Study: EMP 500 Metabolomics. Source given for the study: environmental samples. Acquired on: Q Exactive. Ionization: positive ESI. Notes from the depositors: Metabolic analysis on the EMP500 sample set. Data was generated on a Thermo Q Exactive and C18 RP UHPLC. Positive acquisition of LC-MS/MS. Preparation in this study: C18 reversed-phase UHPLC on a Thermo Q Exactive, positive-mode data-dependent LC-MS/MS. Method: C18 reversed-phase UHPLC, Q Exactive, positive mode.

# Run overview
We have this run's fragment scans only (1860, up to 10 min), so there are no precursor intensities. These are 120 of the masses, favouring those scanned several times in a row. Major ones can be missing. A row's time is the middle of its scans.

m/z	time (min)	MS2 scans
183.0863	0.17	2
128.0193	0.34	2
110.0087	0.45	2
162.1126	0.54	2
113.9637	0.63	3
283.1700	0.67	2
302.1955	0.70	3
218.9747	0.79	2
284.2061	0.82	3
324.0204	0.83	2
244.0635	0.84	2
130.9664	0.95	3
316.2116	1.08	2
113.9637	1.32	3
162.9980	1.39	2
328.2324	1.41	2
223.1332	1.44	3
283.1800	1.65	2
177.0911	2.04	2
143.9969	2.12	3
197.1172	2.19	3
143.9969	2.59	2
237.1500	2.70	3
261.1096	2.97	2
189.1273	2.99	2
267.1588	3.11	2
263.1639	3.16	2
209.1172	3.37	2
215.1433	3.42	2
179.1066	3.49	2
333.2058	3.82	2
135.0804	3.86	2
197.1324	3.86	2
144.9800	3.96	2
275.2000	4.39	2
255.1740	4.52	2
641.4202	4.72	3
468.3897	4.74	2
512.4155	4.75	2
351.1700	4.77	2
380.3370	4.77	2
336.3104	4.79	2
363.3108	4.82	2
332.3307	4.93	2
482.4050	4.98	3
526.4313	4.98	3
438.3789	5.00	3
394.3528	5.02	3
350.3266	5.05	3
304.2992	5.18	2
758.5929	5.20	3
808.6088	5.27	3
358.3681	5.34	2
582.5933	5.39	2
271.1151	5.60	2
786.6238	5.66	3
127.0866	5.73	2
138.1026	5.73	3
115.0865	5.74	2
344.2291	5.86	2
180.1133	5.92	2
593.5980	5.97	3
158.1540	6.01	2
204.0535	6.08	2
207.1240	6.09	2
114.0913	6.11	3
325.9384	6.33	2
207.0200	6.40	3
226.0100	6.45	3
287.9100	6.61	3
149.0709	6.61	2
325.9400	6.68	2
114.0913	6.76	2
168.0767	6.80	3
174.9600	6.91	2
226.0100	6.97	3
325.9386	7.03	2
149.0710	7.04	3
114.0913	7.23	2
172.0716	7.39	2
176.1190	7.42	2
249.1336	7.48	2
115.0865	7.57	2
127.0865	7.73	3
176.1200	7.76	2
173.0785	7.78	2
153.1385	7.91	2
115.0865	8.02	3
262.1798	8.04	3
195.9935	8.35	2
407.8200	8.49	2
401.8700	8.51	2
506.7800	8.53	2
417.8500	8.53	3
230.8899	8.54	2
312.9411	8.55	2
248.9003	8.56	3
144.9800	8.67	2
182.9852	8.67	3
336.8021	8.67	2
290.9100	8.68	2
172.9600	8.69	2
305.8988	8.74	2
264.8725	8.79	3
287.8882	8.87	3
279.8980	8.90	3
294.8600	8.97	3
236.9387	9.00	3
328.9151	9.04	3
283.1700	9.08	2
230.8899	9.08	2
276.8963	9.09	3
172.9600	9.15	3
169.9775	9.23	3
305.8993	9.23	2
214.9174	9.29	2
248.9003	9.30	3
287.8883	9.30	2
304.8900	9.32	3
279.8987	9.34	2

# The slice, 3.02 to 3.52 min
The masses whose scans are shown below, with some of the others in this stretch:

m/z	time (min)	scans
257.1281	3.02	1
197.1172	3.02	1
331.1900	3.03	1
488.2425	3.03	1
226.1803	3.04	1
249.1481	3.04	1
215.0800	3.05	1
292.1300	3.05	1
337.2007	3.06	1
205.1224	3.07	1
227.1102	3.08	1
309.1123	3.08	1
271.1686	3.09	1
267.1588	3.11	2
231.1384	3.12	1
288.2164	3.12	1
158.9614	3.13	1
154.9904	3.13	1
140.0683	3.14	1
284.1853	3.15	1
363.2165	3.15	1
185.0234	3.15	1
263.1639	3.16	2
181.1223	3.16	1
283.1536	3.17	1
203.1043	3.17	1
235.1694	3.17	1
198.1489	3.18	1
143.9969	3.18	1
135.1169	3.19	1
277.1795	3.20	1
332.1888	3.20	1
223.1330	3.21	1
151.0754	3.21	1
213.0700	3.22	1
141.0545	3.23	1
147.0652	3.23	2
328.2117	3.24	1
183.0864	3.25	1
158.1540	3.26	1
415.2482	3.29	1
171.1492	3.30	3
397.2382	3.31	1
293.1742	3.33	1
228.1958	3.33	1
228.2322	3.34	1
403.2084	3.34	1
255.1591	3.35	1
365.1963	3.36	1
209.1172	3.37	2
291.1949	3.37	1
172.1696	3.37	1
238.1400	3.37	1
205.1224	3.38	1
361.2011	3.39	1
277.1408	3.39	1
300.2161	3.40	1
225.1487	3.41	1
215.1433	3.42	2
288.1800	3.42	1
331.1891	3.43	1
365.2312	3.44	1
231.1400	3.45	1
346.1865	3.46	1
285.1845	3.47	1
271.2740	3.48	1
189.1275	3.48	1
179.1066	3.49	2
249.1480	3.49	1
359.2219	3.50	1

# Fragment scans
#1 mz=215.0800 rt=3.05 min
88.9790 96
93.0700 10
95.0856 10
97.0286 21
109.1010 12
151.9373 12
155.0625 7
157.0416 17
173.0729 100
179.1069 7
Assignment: By mass alone: 97.0286 C5H5O2+, 95.0856 C7H11+, 93.0700 C7H9+.

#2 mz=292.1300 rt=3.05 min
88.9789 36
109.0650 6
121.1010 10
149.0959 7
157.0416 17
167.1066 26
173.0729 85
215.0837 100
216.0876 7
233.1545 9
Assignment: Ion formula probably C14H18N3O4+. The call may need more than this one scan. Some main peaks are unassigned, so the spectrum may be mixed.

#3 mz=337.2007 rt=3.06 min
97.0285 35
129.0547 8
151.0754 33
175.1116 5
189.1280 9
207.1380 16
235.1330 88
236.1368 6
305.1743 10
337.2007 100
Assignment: C19H29O5+; most likely C19H28O5 as [M+H]+. No structure assigned.
Annotated peaks: 97.0285: C5H5O2+ | 129.0547: C6H9O3+ | 151.0754: C9H11O2+ (loss of C10H18O3) | 175.1116: C12H15O+ (loss of C7H14O4) | 189.1280: C13H17O+ (loss of C6H12O4) | 207.1380: C13H19O2+ (loss of C6H10O3) | 235.1330: C14H19O3+ (loss of C5H10O2) | 305.1743: C18H25O4+ (loss of CH4O) | 337.2007: precursor

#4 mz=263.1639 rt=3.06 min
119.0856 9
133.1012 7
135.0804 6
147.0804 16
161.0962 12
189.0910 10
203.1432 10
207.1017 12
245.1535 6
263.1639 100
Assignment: Level 3: related to the [M+H]+ ion of Terrecyclic Acid, C=C1C(=O)CC2C3CCC(C(=O)O)C12CC3(C)C, with +CH2 (+14.0157 Da). Ion C16H23O3+, neutral C16H22O3. The scaffold is a hypothesis.
Annotated peaks: 119.0856: C9H11+ (loss of C7H12O3) | 133.1012: C10H13+ (loss of C6H10O3) | 147.0804: C10H11O+ (loss of C6H12O2) | 161.0962: C11H13O+ (loss of C5H10O2) | 189.0910: C12H13O2+ (loss of C4H10O) | 203.1432: C14H19O+ (loss of C2H4O2) | 207.1017: C12H15O3+ (loss of C4H8) | 245.1535: C16H21O2+ (loss of H2O) | 263.1639: precursor

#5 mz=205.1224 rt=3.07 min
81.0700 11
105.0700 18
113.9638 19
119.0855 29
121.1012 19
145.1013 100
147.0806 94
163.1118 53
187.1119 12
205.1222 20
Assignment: Ion formula C13H17O2+; adduct and structure open.
Annotated peaks: 81.0700: C6H9+ (loss of C7H8O2) | 105.0700: C8H9+ (loss of C5H8O2) | 119.0855: C9H11+ (loss of C4H6O2) | 121.1012: C9H13+ (loss of C4H4O2) | 145.1013: C11H13+ (loss of C2H4O2) | 147.0806: C10H11O+ (loss of C3H6O) | 163.1118: C11H15O+ (loss of C2H2O) | 187.1119: C13H15O+ (loss of H2O) | 205.1222: precursor

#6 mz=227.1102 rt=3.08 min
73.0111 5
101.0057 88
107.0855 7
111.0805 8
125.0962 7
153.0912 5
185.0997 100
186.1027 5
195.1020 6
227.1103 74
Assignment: C12H19O2S+; most likely C12H18O2S as [M+H]+. No structure assigned.
Annotated peaks: 73.0111: C3H5S+ (loss of C9H14O2) | 101.0057: C4H5OS+ (loss of C8H14O) | 107.0855: C8H11+ (loss of C4H8O2S) | 111.0805: C7H11O+ (loss of C5H8OS) | 125.0962: C8H13O+ (loss of C4H6OS) | 153.0912: C9H13O2+ (loss of C3H6S) | 185.0997: C10H17OS+ (loss of C2H2O) | 227.1103: precursor

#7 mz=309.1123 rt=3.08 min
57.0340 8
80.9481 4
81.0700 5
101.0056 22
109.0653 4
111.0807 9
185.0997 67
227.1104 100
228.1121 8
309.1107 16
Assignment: By mass alone: 111.0807 C7H11O+, 81.0700 C6H9+, 57.0340 C3H5O+.

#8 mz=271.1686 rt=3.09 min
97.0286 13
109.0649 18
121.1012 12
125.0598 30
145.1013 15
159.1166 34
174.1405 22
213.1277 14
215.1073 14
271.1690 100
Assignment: Ion formula C18H23O2+; adduct and structure open.
Annotated peaks: 97.0286: C5H5O2+ (loss of C13H18) | 109.0649: C7H9O+ (loss of C11H14O) | 121.1012: C9H13+ (loss of C9H10O2) | 125.0598: C7H9O2+ (loss of C11H14) | 145.1013: C11H13+ (loss of C7H10O2) | 159.1166: C12H15+ (loss of C6H8O2) | 174.1405: C13H18+• | 213.1277: C15H17O+ (loss of C3H6O) | 215.1073: C14H15O2+ (loss of C4H8) | 271.1690: precursor

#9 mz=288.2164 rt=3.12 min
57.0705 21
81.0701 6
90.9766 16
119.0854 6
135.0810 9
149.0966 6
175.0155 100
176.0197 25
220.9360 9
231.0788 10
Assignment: Ion formula probably C15H30NO4+. This scan alone may not settle the call. Some main peaks are unassigned, so the spectrum may be mixed.

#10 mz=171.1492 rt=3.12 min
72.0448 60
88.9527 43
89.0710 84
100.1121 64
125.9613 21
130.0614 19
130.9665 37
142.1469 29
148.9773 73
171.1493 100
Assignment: C9H19N2O+; most likely C9H18N2O as [M+H]+. No structure assigned.
Annotated peaks: 72.0448: C3H6NO+ (loss of C6H13N) | 89.0710: C3H9N2O+ (loss of C6H10) | 100.1121: C6H14N+ (loss of C3H5NO) | 171.1493: precursor
Chance of each structure for C9H18N2O [M+H]+: 3-Cyclohexyl-1,1-dimethylurea, CN(C)C(=O)NC1CCCCC1 0.32 | 1-Cyclohexyl-3-ethylurea, CCNC(=O)NC1CCCCC1 0.04 | not listed 0.64

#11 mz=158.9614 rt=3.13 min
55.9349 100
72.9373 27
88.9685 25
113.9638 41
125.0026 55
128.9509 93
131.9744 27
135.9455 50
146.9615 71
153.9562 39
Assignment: Likely salt cluster ion.

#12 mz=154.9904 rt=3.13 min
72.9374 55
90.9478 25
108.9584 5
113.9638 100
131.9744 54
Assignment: Likely inorganic or metal-containing ion.

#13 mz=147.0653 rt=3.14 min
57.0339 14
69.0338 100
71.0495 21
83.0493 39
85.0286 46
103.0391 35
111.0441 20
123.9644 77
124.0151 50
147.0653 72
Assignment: Ion formula C6H11O4+; adduct and structure open.
Annotated peaks: 57.0339: C3H5O+ (loss of C3H6O3) | 69.0338: C4H5O+ (loss of C2H6O3) | 71.0495: C4H7O+ (loss of C2H4O3) | 83.0493: C5H7O+ (loss of CH2O2 + H2O) | 85.0286: C4H5O2+ (loss of C2H6O2) | 103.0391: C4H7O3+ (loss of C2H4O) | 111.0441: C6H7O2+ (loss of 2 H2O) | 147.0653: precursor
Chance of each structure: Isosorbide, OC1COC2C(O)COC12 as [M+H]+ 0.21 | 1,5-anhydro-glucitol, OCC1OCC(O)C(O)C1O as [M+H-H2O]+ 0.08 | Arabino-2-deoxyhexose, OCC1OC(O)CC(O)C1O as [M+H-H2O]+ 0.07 | 2-[(1R)-1,2-dihydroxyethyl]oxolane-3,4-diol, OCC(O)C1OCC(O)C1O as [M+H-H2O]+ 0.05 | 5-[(1R)-1,2-dihydroxyethyl]oxolane-2,4-diol, OCC(O)C1OC(O)CC1O as [M+H-H2O]+ 0.03 | not listed 0.56

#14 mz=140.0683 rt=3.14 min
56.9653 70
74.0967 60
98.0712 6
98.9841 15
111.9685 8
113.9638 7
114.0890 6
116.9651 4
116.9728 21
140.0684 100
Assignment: By mass alone: 98.0712 C4H8N3+.

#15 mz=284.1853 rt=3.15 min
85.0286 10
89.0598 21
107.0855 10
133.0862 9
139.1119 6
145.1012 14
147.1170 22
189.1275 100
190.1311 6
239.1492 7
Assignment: C15H26NO4+; most likely C15H22O4 as [M+NH4]+. No structure assigned.
Annotated peaks: 85.0286: C4H5O2+ (loss of C11H21NO2) | 107.0855: C8H11+ (loss of C7H15NO4) | 139.1119: C9H15O+ (loss of C6H11NO3) | 145.1012: C11H13+ | 147.1170: C11H15+ (loss of C4H11NO4) | 189.1275: C13H17O+

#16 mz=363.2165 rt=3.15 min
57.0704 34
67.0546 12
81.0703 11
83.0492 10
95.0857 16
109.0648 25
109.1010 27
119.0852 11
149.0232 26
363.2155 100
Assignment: C21H31O5+; most likely C21H30O5 as [M+H]+. No structure assigned.
Annotated peaks: 57.0704: C4H9+ | 67.0546: C5H7+ | 81.0703: C6H9+ | 83.0492: C5H7O+ | 95.0857: C7H11+ | 109.0648: C7H9O+ | 109.1010: C8H13+ | 119.0852: C9H11+ | 149.0232: C8H5O3+ | 363.2155: precursor

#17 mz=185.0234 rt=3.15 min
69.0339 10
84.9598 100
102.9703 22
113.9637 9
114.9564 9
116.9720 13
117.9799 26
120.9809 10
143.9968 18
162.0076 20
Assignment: Likely inorganic or metal-containing ion.

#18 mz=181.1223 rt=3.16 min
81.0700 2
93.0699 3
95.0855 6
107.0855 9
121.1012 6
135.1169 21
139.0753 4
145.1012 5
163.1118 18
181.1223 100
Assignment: Dihydroactinidiolide, C11H16O2, [M+H]+, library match (level 2). SMILES CC1(C)CCCC2(C)OC(=O)C=C12 A positional isomer or stereoisomer could give the same spectrum.
Annotated peaks: 81.0700: C6H9+ (loss of C5H8O2) | 93.0699: C7H9+ (loss of C4H8O2) | 95.0855: C7H11+ (loss of C4H6O2) | 107.0855: C8H11+ (loss of C3H6O2) | 121.1012: C9H13+ (loss of C2H4O2) | 135.1169: C10H15+ (loss of CH2O2) | 139.0753: C8H11O2+ (loss of C3H6) | 145.1012: C11H13+ (loss of 2 H2O) | 163.1118: C11H15O+ (loss of H2O) | 181.1223: precursor

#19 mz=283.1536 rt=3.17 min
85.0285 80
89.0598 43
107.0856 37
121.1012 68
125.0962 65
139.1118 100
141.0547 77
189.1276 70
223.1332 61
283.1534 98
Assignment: Ion formula C15H23O5+; adduct and structure open.
Annotated peaks: 85.0285: C4H5O2+ (loss of C11H18O3) | 89.0598: C4H9O2+ (loss of C11H14O3) | 107.0856: C8H11+ (loss of C7H12O5) | 121.1012: C9H13+ (loss of C6H10O5) | 125.0962: C8H13O+ (loss of C7H10O4) | 139.1118: C9H15O+ (loss of C6H8O4) | 141.0547: C7H9O3+ (loss of C8H14O2) | 189.1276: C13H17O+ (loss of C2H6O4) | 223.1332: C13H19O3+ (loss of C2H4O2) | 283.1534: precursor

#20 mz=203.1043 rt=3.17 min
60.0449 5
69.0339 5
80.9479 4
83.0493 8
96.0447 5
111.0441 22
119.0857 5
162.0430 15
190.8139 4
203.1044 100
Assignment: Appears at about the same time as scan 18, and together they fit one molecule, C11H16O2, as [M+H]+ there and [M+Na]+ here. That would make the ion C11H16NaO2+.

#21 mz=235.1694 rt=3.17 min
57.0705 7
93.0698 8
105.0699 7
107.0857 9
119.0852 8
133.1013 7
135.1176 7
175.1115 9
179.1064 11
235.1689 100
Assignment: Ion formula C15H23O2+; adduct and structure open.
Annotated peaks: 57.0705: C4H9+ (loss of C11H14O2) | 93.0698: C7H9+ (loss of C8H14O2) | 105.0699: C8H9+ (loss of C7H14O2) | 107.0857: C8H11+ (loss of C7H12O2) | 119.0852: C9H11+ (loss of C6H12O2) | 133.1013: C10H13+ (loss of C5H10O2) | 135.1176: C10H15+ (loss of C5H8O2) | 175.1115: C12H15O+ (loss of C3H8O) | 179.1064: C11H15O2+ (loss of C4H8) | 235.1689: precursor

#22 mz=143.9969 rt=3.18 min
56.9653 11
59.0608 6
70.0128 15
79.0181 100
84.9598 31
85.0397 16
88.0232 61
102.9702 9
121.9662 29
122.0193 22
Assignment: By mass alone: 79.0181 C5H3O+.

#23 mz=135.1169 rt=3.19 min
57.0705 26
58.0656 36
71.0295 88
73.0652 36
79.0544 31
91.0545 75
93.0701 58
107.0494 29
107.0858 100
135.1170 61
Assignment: Ion formula C10H15+; adduct and structure open. May be an in-source fragment.

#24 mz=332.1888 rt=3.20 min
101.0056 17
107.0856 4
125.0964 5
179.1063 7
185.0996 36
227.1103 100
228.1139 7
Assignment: Ion formula probably C16H30NO4S+.
Annotated peaks: 101.0056: C4H5OS+ | 125.0964: C8H13O+ | 179.1063: C11H15O2+ | 185.0996: C10H17OS+ (loss of C6H13NO3) | 227.1103: C12H19O2S+ (loss of C4H11NO2)

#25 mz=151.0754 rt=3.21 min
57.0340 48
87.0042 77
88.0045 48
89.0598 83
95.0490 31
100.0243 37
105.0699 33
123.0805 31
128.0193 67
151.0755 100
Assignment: Ion formula C9H11O2+; adduct and structure open.

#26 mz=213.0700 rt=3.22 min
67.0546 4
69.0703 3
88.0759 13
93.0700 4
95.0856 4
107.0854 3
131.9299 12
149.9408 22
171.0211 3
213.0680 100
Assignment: By mass alone: 107.0854 C8H11+, 95.0856 C7H11+, 93.0700 C7H9+, 88.0759 C4H10NO+, 69.0703 C5H9+, 67.0546 C5H7+.

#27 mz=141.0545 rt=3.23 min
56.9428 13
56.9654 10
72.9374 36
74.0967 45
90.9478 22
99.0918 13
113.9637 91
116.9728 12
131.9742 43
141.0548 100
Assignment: Ion formula probably C7H9O3+. The call may need more than this one scan. Some main peaks are unassigned, so the spectrum may be mixed.

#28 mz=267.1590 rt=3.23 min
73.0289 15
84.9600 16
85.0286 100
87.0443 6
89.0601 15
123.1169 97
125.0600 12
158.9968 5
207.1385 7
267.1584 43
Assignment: Elutes with scan 15, and the two masses fit one molecule, C15H22O4, as [M+NH4]+ there and [M+H]+ here. That would make the ion C15H23O4+.
Annotated peaks: 73.0289: C3H5O2+ (loss of C12H18O2) | 85.0286: C4H5O2+ (loss of C11H18O2) | 87.0443: C4H7O2+ (loss of C11H16O2) | 123.1169: C9H15+ (loss of C6H8O4) | 125.0600: C7H9O2+ (loss of C8H14O2) | 207.1385: C13H19O2+ (loss of C2H4O2) | 267.1584: precursor

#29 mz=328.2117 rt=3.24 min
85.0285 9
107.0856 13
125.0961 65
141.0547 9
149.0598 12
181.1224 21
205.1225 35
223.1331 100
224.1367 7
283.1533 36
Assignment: C17H30NO5+; most likely C17H26O5 as [M+NH4]+. No structure assigned.
Annotated peaks: 85.0285: C4H5O2+ | 107.0856: C8H11+ | 125.0961: C8H13O+ | 141.0547: C7H9O3+ (loss of C10H21NO2) | 149.0598: C9H9O2+ | 181.1224: C11H17O2+ (loss of C6H13NO3) | 223.1331: C13H19O3+ (loss of C4H11NO2) | 283.1533: C15H23O5+ (loss of C2H7N)

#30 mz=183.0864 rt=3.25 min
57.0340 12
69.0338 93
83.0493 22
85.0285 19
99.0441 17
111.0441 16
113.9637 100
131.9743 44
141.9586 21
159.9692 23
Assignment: Ion formula C6H15O6+; adduct and structure open.
Annotated peaks: 57.0340: C3H5O+ | 69.0338: C4H5O+ | 83.0493: C5H7O+ | 85.0285: C4H5O2+ | 99.0441: C5H7O2+ | 111.0441: C6H7O2+

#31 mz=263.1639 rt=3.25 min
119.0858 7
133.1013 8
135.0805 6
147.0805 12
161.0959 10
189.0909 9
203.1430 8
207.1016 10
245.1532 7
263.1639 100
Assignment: Ion formula C16H23O3+; adduct and structure open.
Annotated peaks: 119.0858: C9H11+ (loss of C7H12O3) | 133.1013: C10H13+ (loss of C6H10O3) | 135.0805: C9H11O+ (loss of C7H12O2) | 147.0805: C10H11O+ (loss of C6H12O2) | 161.0959: C11H13O+ (loss of C5H10O2) | 189.0909: C12H13O2+ (loss of C4H10O) | 203.1430: C14H19O+ (loss of C2H4O2) | 207.1016: C12H15O3+ (loss of C4H8) | 245.1532: C16H21O2+ (loss of H2O) | 263.1639: precursor

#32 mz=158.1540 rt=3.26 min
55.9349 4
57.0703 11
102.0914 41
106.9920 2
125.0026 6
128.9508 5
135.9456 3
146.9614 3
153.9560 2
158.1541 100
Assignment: C9H20NO+; most likely C9H19NO as [M+H]+. No structure assigned.
Annotated peaks: 57.0703: C4H9+ (loss of C5H11NO) | 102.0914: C5H12NO+ (loss of C4H8) | 158.1541: precursor
Chance of each structure for C9H19NO [M+H]+: 3-methyl-N-(2-methylpropyl)butanamide, CC(C)CNC(=O)CC(C)C 0.06 | N-(2-methylpropyl)pentanamide, CCCCC(=O)NCC(C)C 0.06 | N,N-dibutylformamide, CCCCN(C=O)CCCC 0.05 | not listed 0.83

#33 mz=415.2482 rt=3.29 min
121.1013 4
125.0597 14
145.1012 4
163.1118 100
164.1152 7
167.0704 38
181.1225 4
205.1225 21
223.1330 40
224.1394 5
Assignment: Ion formula C25H35O5+; adduct and structure open.
Annotated peaks: 121.1013: C9H13+ | 125.0597: C7H9O2+ | 163.1118: C11H15O+ | 167.0704: C9H11O3+ | 205.1225: C13H17O2+ | 223.1330: C13H19O3+ (loss of C12H16O2)

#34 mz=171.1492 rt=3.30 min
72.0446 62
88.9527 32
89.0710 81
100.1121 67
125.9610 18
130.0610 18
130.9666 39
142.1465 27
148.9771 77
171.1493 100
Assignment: C9H19N2O+; most likely C9H18N2O as [M+H]+. No structure assigned.
Annotated peaks: 72.0446: C3H6NO+ (loss of C6H13N) | 89.0710: C3H9N2O+ (loss of C6H10) | 100.1121: C6H14N+ (loss of C3H5NO) | 171.1493: precursor
Chance of each structure for C9H18N2O [M+H]+: 3-Cyclohexyl-1,1-dimethylurea, CN(C)C(=O)NC1CCCCC1 0.33 | 1-Cyclohexyl-3-ethylurea, CCNC(=O)NC1CCCCC1 0.04 | not listed 0.63

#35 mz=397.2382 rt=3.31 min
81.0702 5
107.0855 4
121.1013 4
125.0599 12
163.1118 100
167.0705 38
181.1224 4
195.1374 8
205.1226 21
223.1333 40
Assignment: Ion formula probably C25H33O4+. This ion alone may not settle the call.
Annotated peaks: 81.0702: C6H9+ | 125.0599: C7H9O2+ | 163.1118: C11H15O+ | 167.0705: C9H11O3+ | 195.1374: C12H19O2+ | 205.1226: C13H17O2+ (loss of C12H16O2) | 223.1333: C13H19O3+ (loss of C12H14O)

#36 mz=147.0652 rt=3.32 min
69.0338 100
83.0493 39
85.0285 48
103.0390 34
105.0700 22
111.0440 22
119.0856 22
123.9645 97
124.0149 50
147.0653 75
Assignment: Ion formula C6H11O4+; adduct and structure open.
Annotated peaks: 69.0338: C4H5O+ (loss of C2H6O3) | 83.0493: C5H7O+ (loss of CH2O2 + H2O) | 85.0285: C4H5O2+ (loss of C2H6O2) | 103.0390: C4H7O3+ (loss of C2H4O) | 111.0440: C6H7O2+ (loss of 2 H2O) | 147.0653: precursor
Chance of each structure: Isosorbide, OC1COC2C(O)COC12 as [M+H]+ 0.21 | 1,5-anhydro-glucitol, OCC1OCC(O)C(O)C1O as [M+H-H2O]+ 0.08 | Arabino-2-deoxyhexose, OCC1OC(O)CC(O)C1O as [M+H-H2O]+ 0.07 | 2-[(1R)-1,2-dihydroxyethyl]oxolane-3,4-diol, OCC(O)C1OCC(O)C1O as [M+H-H2O]+ 0.05 | 5-[(1R)-1,2-dihydroxyethyl]oxolane-2,4-diol, OCC(O)C1OC(O)CC1O as [M+H-H2O]+ 0.03 | not listed 0.56

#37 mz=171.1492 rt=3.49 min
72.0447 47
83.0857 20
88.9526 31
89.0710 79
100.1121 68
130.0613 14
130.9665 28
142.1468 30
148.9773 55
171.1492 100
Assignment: C9H19N2O+; most likely C9H18N2O as [M+H]+. No structure assigned.
Annotated peaks: 72.0447: C3H6NO+ (loss of C6H13N) | 83.0857: C6H11+ (loss of C3H8N2O) | 89.0710: C3H9N2O+ (loss of C6H10) | 100.1121: C6H14N+ (loss of C3H5NO) | 171.1492: precursor
Chance of each structure for C9H18N2O [M+H]+: 3-Cyclohexyl-1,1-dimethylurea, CN(C)C(=O)NC1CCCCC1 0.33 | 1-Cyclohexyl-3-ethylurea, CCNC(=O)NC1CCCCC1 0.04 | not listed 0.63

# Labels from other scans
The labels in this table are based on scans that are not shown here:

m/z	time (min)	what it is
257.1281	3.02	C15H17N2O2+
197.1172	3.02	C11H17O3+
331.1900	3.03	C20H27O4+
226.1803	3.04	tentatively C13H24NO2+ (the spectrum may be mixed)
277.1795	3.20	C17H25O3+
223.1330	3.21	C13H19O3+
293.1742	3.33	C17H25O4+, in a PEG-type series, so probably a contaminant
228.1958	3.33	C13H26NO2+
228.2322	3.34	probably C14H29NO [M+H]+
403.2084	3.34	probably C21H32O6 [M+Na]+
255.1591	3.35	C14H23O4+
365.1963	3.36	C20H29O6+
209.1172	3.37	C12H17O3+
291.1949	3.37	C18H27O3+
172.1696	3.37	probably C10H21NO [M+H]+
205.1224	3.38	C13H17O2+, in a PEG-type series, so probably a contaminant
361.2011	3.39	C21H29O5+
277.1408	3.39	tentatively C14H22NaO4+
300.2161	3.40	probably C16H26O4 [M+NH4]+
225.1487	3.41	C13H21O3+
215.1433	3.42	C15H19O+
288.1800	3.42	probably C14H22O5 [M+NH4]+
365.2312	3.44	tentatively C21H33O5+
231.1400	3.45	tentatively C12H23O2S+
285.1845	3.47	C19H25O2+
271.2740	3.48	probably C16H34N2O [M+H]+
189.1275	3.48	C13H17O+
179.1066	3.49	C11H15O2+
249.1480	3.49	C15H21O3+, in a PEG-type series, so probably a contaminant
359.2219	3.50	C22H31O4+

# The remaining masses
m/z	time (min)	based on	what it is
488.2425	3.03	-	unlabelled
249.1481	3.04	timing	probably [M+H-H2O]+ of the molecule that gives 267.1588 (C15H22O4)
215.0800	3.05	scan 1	unlabelled
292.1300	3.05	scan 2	tentatively C14H18N3O4+ (the spectrum may be mixed)
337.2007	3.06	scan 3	probably C19H28O5 [M+H]+, in a PEG-type series, so probably a contaminant
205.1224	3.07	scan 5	C13H17O2+, in a PEG-type series, so probably a contaminant
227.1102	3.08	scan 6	probably C12H18O2S [M+H]+
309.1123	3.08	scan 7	unlabelled
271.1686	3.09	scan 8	C18H23O2+
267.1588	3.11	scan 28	probably C15H22O4 [M+H]+
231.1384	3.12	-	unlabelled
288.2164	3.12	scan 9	tentatively C15H30NO4+ (the spectrum may be mixed)
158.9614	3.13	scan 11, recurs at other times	probably a salt cluster ion (perhaps background, or a peak's tail)
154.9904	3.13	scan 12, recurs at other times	probably an inorganic or metal-containing ion (perhaps background, or a peak's tail)
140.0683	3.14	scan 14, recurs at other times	unlabelled (perhaps background, or a peak's tail)
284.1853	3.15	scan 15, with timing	probably [M+NH4]+ of the molecule that gives 267.1588 (C15H22O4)
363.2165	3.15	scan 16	probably C21H30O5 [M+H]+
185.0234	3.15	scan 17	probably an inorganic or metal-containing ion
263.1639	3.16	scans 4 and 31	probably C16H22O3 [M+H]+
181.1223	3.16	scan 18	putatively Dihydroactinidiolide, C11H16O2 [M+H]+
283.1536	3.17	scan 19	C15H23O5+
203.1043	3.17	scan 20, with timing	probably [M+Na]+ of the molecule that gives 181.1223 (putatively Dihydroactinidiolide)
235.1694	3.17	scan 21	C15H23O2+
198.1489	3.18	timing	probably [M+NH4]+ of the molecule that gives 181.1223 (putatively Dihydroactinidiolide)
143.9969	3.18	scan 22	unlabelled
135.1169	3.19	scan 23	probably C10H15+
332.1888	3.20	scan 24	tentatively C16H30NO4S+
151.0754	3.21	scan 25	probably C9H11O2+
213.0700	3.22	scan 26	unlabelled
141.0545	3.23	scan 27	tentatively C7H9O3+ (the spectrum may be mixed)
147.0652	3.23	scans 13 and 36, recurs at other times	C6H11O4+ (perhaps background, or a peak's tail)
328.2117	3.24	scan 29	probably C17H26O5 [M+NH4]+
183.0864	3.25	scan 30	C6H15O6+
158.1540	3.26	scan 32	probably C9H19NO [M+H]+
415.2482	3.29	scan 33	C25H35O5+
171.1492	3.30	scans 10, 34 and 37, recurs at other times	probably C9H18N2O [M+H]+ (perhaps background, or a peak's tail)
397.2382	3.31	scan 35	tentatively C25H33O4+
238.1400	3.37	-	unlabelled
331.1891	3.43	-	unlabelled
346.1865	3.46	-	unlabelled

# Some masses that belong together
- At 3.11 min, 3 masses probably come from one molecule, C15H22O4: 267.1588 [M+H]+, 284.1853 [M+NH4]+ and 249.1481 [M+H-H2O]+.
- At 3.16 min, 3 masses probably come from one molecule, putatively Dihydroactinidiolide (C11H16O2): 181.1223 [M+H]+, 203.1043 [M+Na]+ and 198.1489 [M+NH4]+.